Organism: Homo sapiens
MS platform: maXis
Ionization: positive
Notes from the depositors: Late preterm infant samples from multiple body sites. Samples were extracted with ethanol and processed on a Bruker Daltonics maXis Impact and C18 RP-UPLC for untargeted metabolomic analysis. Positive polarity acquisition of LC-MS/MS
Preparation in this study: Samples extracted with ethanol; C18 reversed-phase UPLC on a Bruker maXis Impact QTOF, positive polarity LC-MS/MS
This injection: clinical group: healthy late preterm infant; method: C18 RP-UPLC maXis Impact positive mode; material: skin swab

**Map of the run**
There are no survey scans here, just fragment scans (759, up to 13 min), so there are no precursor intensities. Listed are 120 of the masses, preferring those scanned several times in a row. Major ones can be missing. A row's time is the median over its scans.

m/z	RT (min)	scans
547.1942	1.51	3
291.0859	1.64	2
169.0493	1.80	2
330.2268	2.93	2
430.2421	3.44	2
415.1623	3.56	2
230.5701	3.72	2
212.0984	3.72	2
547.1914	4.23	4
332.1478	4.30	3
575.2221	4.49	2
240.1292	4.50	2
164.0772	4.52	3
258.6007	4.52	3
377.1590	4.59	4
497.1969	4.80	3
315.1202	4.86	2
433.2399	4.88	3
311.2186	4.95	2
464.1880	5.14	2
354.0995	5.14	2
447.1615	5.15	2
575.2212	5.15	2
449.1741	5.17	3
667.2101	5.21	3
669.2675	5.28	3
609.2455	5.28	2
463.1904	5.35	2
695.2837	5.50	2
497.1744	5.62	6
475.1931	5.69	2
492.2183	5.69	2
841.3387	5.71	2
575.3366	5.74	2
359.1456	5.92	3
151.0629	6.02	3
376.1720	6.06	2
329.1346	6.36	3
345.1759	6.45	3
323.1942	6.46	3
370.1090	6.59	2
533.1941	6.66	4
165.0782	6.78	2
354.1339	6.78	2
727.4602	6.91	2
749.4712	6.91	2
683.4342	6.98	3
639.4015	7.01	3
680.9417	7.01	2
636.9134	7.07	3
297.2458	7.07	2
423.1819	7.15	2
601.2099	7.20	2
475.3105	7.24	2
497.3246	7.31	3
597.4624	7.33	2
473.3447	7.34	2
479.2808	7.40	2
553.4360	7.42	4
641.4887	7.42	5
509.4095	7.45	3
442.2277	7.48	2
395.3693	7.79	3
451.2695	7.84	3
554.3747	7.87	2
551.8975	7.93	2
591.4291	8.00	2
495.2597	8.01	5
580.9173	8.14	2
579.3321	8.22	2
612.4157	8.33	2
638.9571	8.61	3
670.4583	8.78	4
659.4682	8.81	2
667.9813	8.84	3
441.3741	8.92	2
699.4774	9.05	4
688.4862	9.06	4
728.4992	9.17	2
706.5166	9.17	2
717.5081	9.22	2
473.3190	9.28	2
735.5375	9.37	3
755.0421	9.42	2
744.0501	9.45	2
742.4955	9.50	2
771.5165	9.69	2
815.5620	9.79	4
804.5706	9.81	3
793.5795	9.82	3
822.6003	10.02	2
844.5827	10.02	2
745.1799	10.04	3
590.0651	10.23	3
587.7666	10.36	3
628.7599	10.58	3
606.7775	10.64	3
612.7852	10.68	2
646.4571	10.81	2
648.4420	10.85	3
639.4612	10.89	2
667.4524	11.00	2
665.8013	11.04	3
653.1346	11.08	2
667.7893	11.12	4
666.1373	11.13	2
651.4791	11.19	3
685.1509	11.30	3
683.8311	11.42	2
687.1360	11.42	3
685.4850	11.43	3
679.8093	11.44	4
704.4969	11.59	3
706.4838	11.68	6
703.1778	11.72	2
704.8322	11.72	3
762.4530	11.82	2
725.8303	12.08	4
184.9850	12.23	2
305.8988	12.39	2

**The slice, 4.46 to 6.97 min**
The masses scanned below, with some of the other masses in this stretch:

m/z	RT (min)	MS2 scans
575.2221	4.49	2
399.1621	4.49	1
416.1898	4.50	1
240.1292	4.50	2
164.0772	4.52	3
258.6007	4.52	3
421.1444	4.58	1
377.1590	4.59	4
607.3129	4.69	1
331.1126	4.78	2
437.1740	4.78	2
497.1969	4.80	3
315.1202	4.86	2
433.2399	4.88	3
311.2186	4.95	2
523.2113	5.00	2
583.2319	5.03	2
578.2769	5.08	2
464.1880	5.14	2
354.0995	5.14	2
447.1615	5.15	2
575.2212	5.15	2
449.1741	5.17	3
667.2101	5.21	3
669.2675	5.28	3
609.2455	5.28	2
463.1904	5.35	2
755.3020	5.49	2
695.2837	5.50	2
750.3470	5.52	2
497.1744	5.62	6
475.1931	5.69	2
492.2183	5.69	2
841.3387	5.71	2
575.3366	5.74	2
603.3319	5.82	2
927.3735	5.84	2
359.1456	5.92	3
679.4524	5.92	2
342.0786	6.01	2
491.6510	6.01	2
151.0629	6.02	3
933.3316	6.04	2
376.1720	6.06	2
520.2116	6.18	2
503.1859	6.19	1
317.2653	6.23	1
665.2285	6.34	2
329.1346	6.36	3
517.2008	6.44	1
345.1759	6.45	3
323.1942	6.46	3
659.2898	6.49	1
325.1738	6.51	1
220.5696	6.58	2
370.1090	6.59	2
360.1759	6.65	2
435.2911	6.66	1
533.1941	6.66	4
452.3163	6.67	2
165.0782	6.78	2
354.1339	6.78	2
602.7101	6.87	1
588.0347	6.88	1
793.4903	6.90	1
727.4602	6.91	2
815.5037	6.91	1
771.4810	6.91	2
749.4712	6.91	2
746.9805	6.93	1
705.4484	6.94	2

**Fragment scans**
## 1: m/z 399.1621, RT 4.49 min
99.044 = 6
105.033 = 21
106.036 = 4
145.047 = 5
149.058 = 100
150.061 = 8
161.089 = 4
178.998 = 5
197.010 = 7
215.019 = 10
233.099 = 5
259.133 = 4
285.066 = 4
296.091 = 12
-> Ion C19H27O9+, likely [M+H]+ of C19H26O9; structure open. Likely class: Benzene and substituted derivatives.
Possible structures for C19H26O9 [M+H]+ (probability):
20% O=C(O)CCC(=O)OCCOCCOCCOCCOC(=O)c1ccccc1 (in silico)
80% something else
Annotated peaks:
99.044 = C5H7O2+
105.033 = C7H5O+
149.058 = C9H9O2+
197.010 = C8H5O6+
215.019 = C8H7O7+
233.099 = C17H13O+

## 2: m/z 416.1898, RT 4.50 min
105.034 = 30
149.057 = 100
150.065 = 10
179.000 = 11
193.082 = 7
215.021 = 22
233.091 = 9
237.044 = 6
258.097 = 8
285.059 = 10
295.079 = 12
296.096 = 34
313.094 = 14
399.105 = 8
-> Elutes with scan 1, and together they fit one molecule, C19H26O9, as [M+H]+ there and [M+NH4]+ here. So this ion is probably C19H30NO9+.

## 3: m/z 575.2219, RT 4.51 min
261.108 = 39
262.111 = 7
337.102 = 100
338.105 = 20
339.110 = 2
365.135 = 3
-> Ion formula probably C31H36NaO9+.
Annotated peaks:
261.108 = C13H18NaO4+
337.102 = C18H18NaO5+

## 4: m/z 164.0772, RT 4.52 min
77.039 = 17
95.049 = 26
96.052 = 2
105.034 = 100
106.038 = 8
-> Ion formula C10H11O2+; adduct and structure open. The selected precursor is its M+1 isotope peak.

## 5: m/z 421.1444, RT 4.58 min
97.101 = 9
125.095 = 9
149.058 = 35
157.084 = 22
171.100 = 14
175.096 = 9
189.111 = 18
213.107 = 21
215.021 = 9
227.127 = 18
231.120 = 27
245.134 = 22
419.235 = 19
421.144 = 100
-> Ion formula probably C19H26NaO9+. A better scan would help confirm this.
Annotated peaks:
97.101 = C7H13+
157.084 = C6H14NaO3+
175.096 = C8H15O4+
189.111 = C9H17O4+
215.021 = C8H7O7+
421.144 = precursor

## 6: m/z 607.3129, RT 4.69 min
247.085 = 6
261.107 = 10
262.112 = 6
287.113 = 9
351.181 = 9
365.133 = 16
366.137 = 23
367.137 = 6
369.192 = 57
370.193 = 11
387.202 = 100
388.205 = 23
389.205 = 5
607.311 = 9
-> Ion C33H43N4O7+, likely [M+H]+ of C33H42N4O7; structure open. A better scan would help confirm this.
Annotated peaks:
261.107 = C10H17N2O6+
365.133 = C17H21N2O7+
366.137 = C21H20NO5+
387.202 = C20H27N4O4+
607.311 = precursor

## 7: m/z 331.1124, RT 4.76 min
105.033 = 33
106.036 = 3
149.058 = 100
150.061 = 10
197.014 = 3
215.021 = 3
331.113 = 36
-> Ion C16H20NaO6+, likely [M+Na]+ of C16H20O6; structure open.
Possible structures for C16H20O6 [M+Na]+ (probability):
9% 2-[2-(2-prop-2-enoyloxyethoxy)ethoxy]ethyl benzoate, C=CC(=O)OCCOCCOCCOC(=O)c1ccccc1
8% CCOC(=O)CC1(C2(c3ccccc3)OCCO2)OCCO1
83% something else
Annotated peaks:
149.058 = C7H10NaO2+
331.113 = precursor

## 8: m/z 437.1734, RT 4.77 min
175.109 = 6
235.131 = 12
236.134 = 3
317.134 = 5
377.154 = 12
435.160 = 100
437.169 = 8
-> Ion C20H30NaO9+, likely [M+Na]+ of C20H30O9; structure open.

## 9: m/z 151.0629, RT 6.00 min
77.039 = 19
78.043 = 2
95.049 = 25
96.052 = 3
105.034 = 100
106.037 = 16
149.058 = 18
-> Ion formula C6H7N4O+; adduct and structure open. A better scan would help confirm this. Some main peaks are unassigned, so the spectrum may be mixed.

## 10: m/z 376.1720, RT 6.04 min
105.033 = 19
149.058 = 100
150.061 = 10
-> Ion formula C20H26NO6+; adduct and structure open. A better scan would help confirm this. Some main peaks are unassigned, so the spectrum may be mixed.

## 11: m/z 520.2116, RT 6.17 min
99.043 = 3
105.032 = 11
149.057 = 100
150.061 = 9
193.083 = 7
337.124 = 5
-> Ion formula probably C26H34NO10+. A better scan would help confirm this. Some main peaks are unassigned, so the spectrum may be mixed.

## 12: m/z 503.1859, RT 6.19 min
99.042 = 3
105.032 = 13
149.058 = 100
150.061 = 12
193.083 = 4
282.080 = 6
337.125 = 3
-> Ion formula probably C26H31O10+. A better scan would help confirm this. Some main peaks are unassigned, so the spectrum may be mixed.

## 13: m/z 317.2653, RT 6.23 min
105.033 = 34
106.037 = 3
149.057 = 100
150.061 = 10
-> Ion formula C18H37O4+; adduct and structure open. A better scan would help confirm this. Some main peaks are unassigned, so the spectrum may be mixed.

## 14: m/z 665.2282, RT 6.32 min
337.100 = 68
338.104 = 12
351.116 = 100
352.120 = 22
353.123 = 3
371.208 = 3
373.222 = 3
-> Formula candidates: C28H41O18+, score 0.42. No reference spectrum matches.

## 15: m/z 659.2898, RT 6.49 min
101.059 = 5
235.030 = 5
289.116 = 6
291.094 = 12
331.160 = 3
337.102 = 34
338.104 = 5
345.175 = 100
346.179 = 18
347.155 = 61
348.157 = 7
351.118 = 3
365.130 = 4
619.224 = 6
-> Formula candidates: C31H47O15+, score 0.30. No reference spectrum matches.

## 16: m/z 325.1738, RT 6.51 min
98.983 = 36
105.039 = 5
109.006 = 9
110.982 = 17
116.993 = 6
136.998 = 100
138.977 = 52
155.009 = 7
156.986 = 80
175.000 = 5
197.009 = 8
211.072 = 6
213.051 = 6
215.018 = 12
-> Ion formula probably C14H30O6P+. A better scan would help confirm this. Some main peaks are unassigned, so the spectrum may be mixed.

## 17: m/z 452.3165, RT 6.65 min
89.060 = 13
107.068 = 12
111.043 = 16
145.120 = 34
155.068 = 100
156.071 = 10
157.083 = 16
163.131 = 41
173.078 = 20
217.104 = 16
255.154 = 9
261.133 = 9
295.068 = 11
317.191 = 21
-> Ion formula probably C22H46NO8+. A better scan would help confirm this. Some main peaks are unassigned, so the spectrum may be mixed.

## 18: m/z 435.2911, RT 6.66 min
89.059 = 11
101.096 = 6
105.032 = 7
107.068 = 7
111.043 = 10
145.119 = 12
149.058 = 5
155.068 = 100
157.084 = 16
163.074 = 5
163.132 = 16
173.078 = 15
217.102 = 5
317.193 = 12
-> Ion formula probably C22H43O8+. This ion alone may not settle the call. Some main peaks are unassigned, so the spectrum may be mixed.

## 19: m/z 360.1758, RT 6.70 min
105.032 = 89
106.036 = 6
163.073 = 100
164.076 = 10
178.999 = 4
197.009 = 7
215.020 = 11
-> Formula candidates: C15H26N3O7+, score 0.09. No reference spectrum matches.

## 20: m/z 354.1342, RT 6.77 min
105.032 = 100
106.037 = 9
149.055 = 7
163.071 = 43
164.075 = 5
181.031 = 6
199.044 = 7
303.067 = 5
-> Ion formula probably C18H21NNaO5+. This ion alone may not settle the call.
Annotated peaks:
105.032 = C5H6NaO+
163.071 = C8H12NaO2+

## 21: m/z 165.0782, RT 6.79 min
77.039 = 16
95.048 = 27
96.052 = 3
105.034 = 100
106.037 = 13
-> Formula candidates: C7H9N4O+, score 0.31. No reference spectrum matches.

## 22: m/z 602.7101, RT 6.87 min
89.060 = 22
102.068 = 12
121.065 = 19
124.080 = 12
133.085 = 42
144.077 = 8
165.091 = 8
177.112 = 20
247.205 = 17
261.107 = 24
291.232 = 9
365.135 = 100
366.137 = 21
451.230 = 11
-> Fragments with one fitting formula: 89.060 C4H9O2+. Possible markers: 89.060 (polyethylene glycol unit). Formula: undetermined. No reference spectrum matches.

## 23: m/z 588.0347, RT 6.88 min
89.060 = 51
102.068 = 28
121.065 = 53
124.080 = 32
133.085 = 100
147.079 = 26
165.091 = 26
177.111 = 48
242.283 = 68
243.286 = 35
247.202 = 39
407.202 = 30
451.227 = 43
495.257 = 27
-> Fragments with one fitting formula: 89.060 C4H9O2+. Possible markers: 89.060 (polyethylene glycol unit). Formula: undetermined. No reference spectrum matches.

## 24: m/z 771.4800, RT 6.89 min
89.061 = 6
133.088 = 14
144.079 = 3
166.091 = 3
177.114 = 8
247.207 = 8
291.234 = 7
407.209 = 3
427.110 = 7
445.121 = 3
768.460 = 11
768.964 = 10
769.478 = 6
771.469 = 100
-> Fragments with one fitting formula: 89.061 C4H9O2+. Possible markers: 89.061 (polyethylene glycol unit). Formula: undetermined. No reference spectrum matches.

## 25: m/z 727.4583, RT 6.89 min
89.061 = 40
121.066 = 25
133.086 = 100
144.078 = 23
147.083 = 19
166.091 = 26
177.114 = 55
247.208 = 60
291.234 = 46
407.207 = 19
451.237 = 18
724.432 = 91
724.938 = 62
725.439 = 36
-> Fragments with one fitting formula: 89.061 C4H9O2+. Possible markers: 89.061 (polyethylene glycol unit). Formula: undetermined. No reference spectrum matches.

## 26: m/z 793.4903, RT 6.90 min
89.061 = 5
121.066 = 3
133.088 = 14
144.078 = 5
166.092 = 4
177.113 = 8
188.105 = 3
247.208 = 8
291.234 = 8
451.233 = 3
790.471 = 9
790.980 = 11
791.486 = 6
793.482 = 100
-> Fragments with one fitting formula: 89.061 C4H9O2+. Possible markers: 89.061 (polyethylene glycol unit). Formula: undetermined. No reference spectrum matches.

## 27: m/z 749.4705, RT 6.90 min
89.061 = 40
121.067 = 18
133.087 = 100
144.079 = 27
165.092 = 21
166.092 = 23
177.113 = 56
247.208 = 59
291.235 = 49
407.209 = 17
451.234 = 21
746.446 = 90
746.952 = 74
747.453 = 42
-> Fragments with one fitting formula: 89.061 C4H9O2+. Possible markers: 89.061 (polyethylene glycol unit). Formula: undetermined. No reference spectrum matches.

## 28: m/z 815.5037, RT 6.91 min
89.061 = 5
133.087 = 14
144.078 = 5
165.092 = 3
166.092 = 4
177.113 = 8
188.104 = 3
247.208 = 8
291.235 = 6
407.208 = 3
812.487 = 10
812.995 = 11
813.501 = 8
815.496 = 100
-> Fragments with one fitting formula: 89.061 C4H9O2+. Possible markers: 89.061 (polyethylene glycol unit). Formula: undetermined. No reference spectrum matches.

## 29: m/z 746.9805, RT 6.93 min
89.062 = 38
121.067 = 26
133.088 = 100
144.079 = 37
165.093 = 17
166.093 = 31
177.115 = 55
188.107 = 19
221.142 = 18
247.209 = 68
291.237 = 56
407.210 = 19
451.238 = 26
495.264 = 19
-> Fragments with one fitting formula: 89.062 C4H9O2+. Possible markers: 89.062 (polyethylene glycol unit). Formula: undetermined. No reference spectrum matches.

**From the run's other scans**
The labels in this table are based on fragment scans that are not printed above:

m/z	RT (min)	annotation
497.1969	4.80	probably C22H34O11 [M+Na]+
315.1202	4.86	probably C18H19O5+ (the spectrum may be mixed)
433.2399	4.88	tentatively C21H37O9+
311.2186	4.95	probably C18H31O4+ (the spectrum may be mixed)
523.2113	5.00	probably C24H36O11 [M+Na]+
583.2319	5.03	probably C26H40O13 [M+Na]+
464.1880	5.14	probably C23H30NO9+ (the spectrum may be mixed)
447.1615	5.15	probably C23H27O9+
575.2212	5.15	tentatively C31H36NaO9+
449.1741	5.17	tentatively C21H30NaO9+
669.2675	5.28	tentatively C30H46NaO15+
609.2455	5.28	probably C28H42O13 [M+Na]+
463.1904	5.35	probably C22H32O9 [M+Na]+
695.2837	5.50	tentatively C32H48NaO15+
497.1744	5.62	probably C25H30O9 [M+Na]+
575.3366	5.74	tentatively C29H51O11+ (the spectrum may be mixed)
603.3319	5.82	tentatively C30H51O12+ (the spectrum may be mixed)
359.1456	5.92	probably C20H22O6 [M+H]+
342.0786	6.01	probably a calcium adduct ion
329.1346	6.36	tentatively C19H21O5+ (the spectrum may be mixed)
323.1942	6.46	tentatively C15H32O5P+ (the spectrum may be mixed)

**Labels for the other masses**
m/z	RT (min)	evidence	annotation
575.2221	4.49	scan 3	tentatively C31H36NaO9+
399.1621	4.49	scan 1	probably C19H26O9 [M+H]+
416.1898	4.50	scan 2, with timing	probably [M+NH4]+ of the molecule that gives 399.1621 (C19H26O9)
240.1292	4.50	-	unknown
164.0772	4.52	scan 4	perhaps an isotope peak of C10H11O2+
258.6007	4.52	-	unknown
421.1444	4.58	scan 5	tentatively C19H26NaO9+
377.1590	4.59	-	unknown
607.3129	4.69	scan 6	probably C33H42N4O7 [M+H]+
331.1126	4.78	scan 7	probably C16H20O6 [M+Na]+
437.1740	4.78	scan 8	probably C20H30O9 [M+Na]+
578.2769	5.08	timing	probably [M+NH4]+ of the molecule that gives 583.2319 (C26H40O13)
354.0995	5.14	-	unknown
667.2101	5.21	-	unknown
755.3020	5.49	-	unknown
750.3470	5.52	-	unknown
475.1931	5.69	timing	probably [M+H]+ of the molecule that gives 497.1744 (C25H30O9)
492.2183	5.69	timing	probably [M+NH4]+ of the molecule that gives 497.1744 (C25H30O9)
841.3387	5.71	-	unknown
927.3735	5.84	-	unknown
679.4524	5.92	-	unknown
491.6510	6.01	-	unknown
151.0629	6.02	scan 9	probably C6H7N4O+ (the spectrum may be mixed)
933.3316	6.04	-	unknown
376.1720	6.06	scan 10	probably C20H26NO6+ (the spectrum may be mixed)
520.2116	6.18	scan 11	tentatively C26H34NO10+ (the spectrum may be mixed)
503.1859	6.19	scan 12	tentatively C26H31O10+ (the spectrum may be mixed)
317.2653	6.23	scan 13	probably C18H37O4+ (the spectrum may be mixed)
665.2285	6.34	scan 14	unknown
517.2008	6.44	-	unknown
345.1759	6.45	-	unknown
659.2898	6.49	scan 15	unknown
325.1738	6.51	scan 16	tentatively C14H30O6P+ (the spectrum may be mixed)
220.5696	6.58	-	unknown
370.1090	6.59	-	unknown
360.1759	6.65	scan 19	unknown
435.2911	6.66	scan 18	tentatively C22H43O8+ (the spectrum may be mixed)
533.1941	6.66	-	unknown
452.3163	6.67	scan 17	tentatively C22H46NO8+ (the spectrum may be mixed)
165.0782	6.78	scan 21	unknown
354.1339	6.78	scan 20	tentatively C18H21NNaO5+
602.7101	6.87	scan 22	unknown
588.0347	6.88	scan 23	unknown
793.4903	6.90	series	likely a PEG-type polymer or detergent, one of a series 44.026 Da apart in neutral mass
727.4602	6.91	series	likely a PEG-type polymer or detergent, one of a series 44.026 Da apart in neutral mass
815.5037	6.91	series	likely a PEG-type polymer or detergent, one of a series 44.026 Da apart in neutral mass
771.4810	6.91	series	likely a PEG-type polymer or detergent, one of a series 44.026 Da apart in neutral mass
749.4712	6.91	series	likely a PEG-type polymer or detergent, one of a series 44.026 Da apart in neutral mass
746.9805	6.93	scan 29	unknown
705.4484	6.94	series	likely a PEG-type polymer or detergent, one of a series 44.026 Da apart in neutral mass

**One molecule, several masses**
- At 4.49 min, 2 masses probably come from one molecule, C19H26O9: 399.1621 [M+H]+ and 416.1898 [M+NH4]+.
- At 5.03 min, 2 masses probably come from one molecule, C26H40O13: 583.2319 [M+Na]+ and 578.2769 [M+NH4]+.
- At 5.62 min, 3 masses probably come from one molecule, C25H30O9: 497.1744 [M+Na]+, 475.1931 [M+H]+ and 492.2183 [M+NH4]+.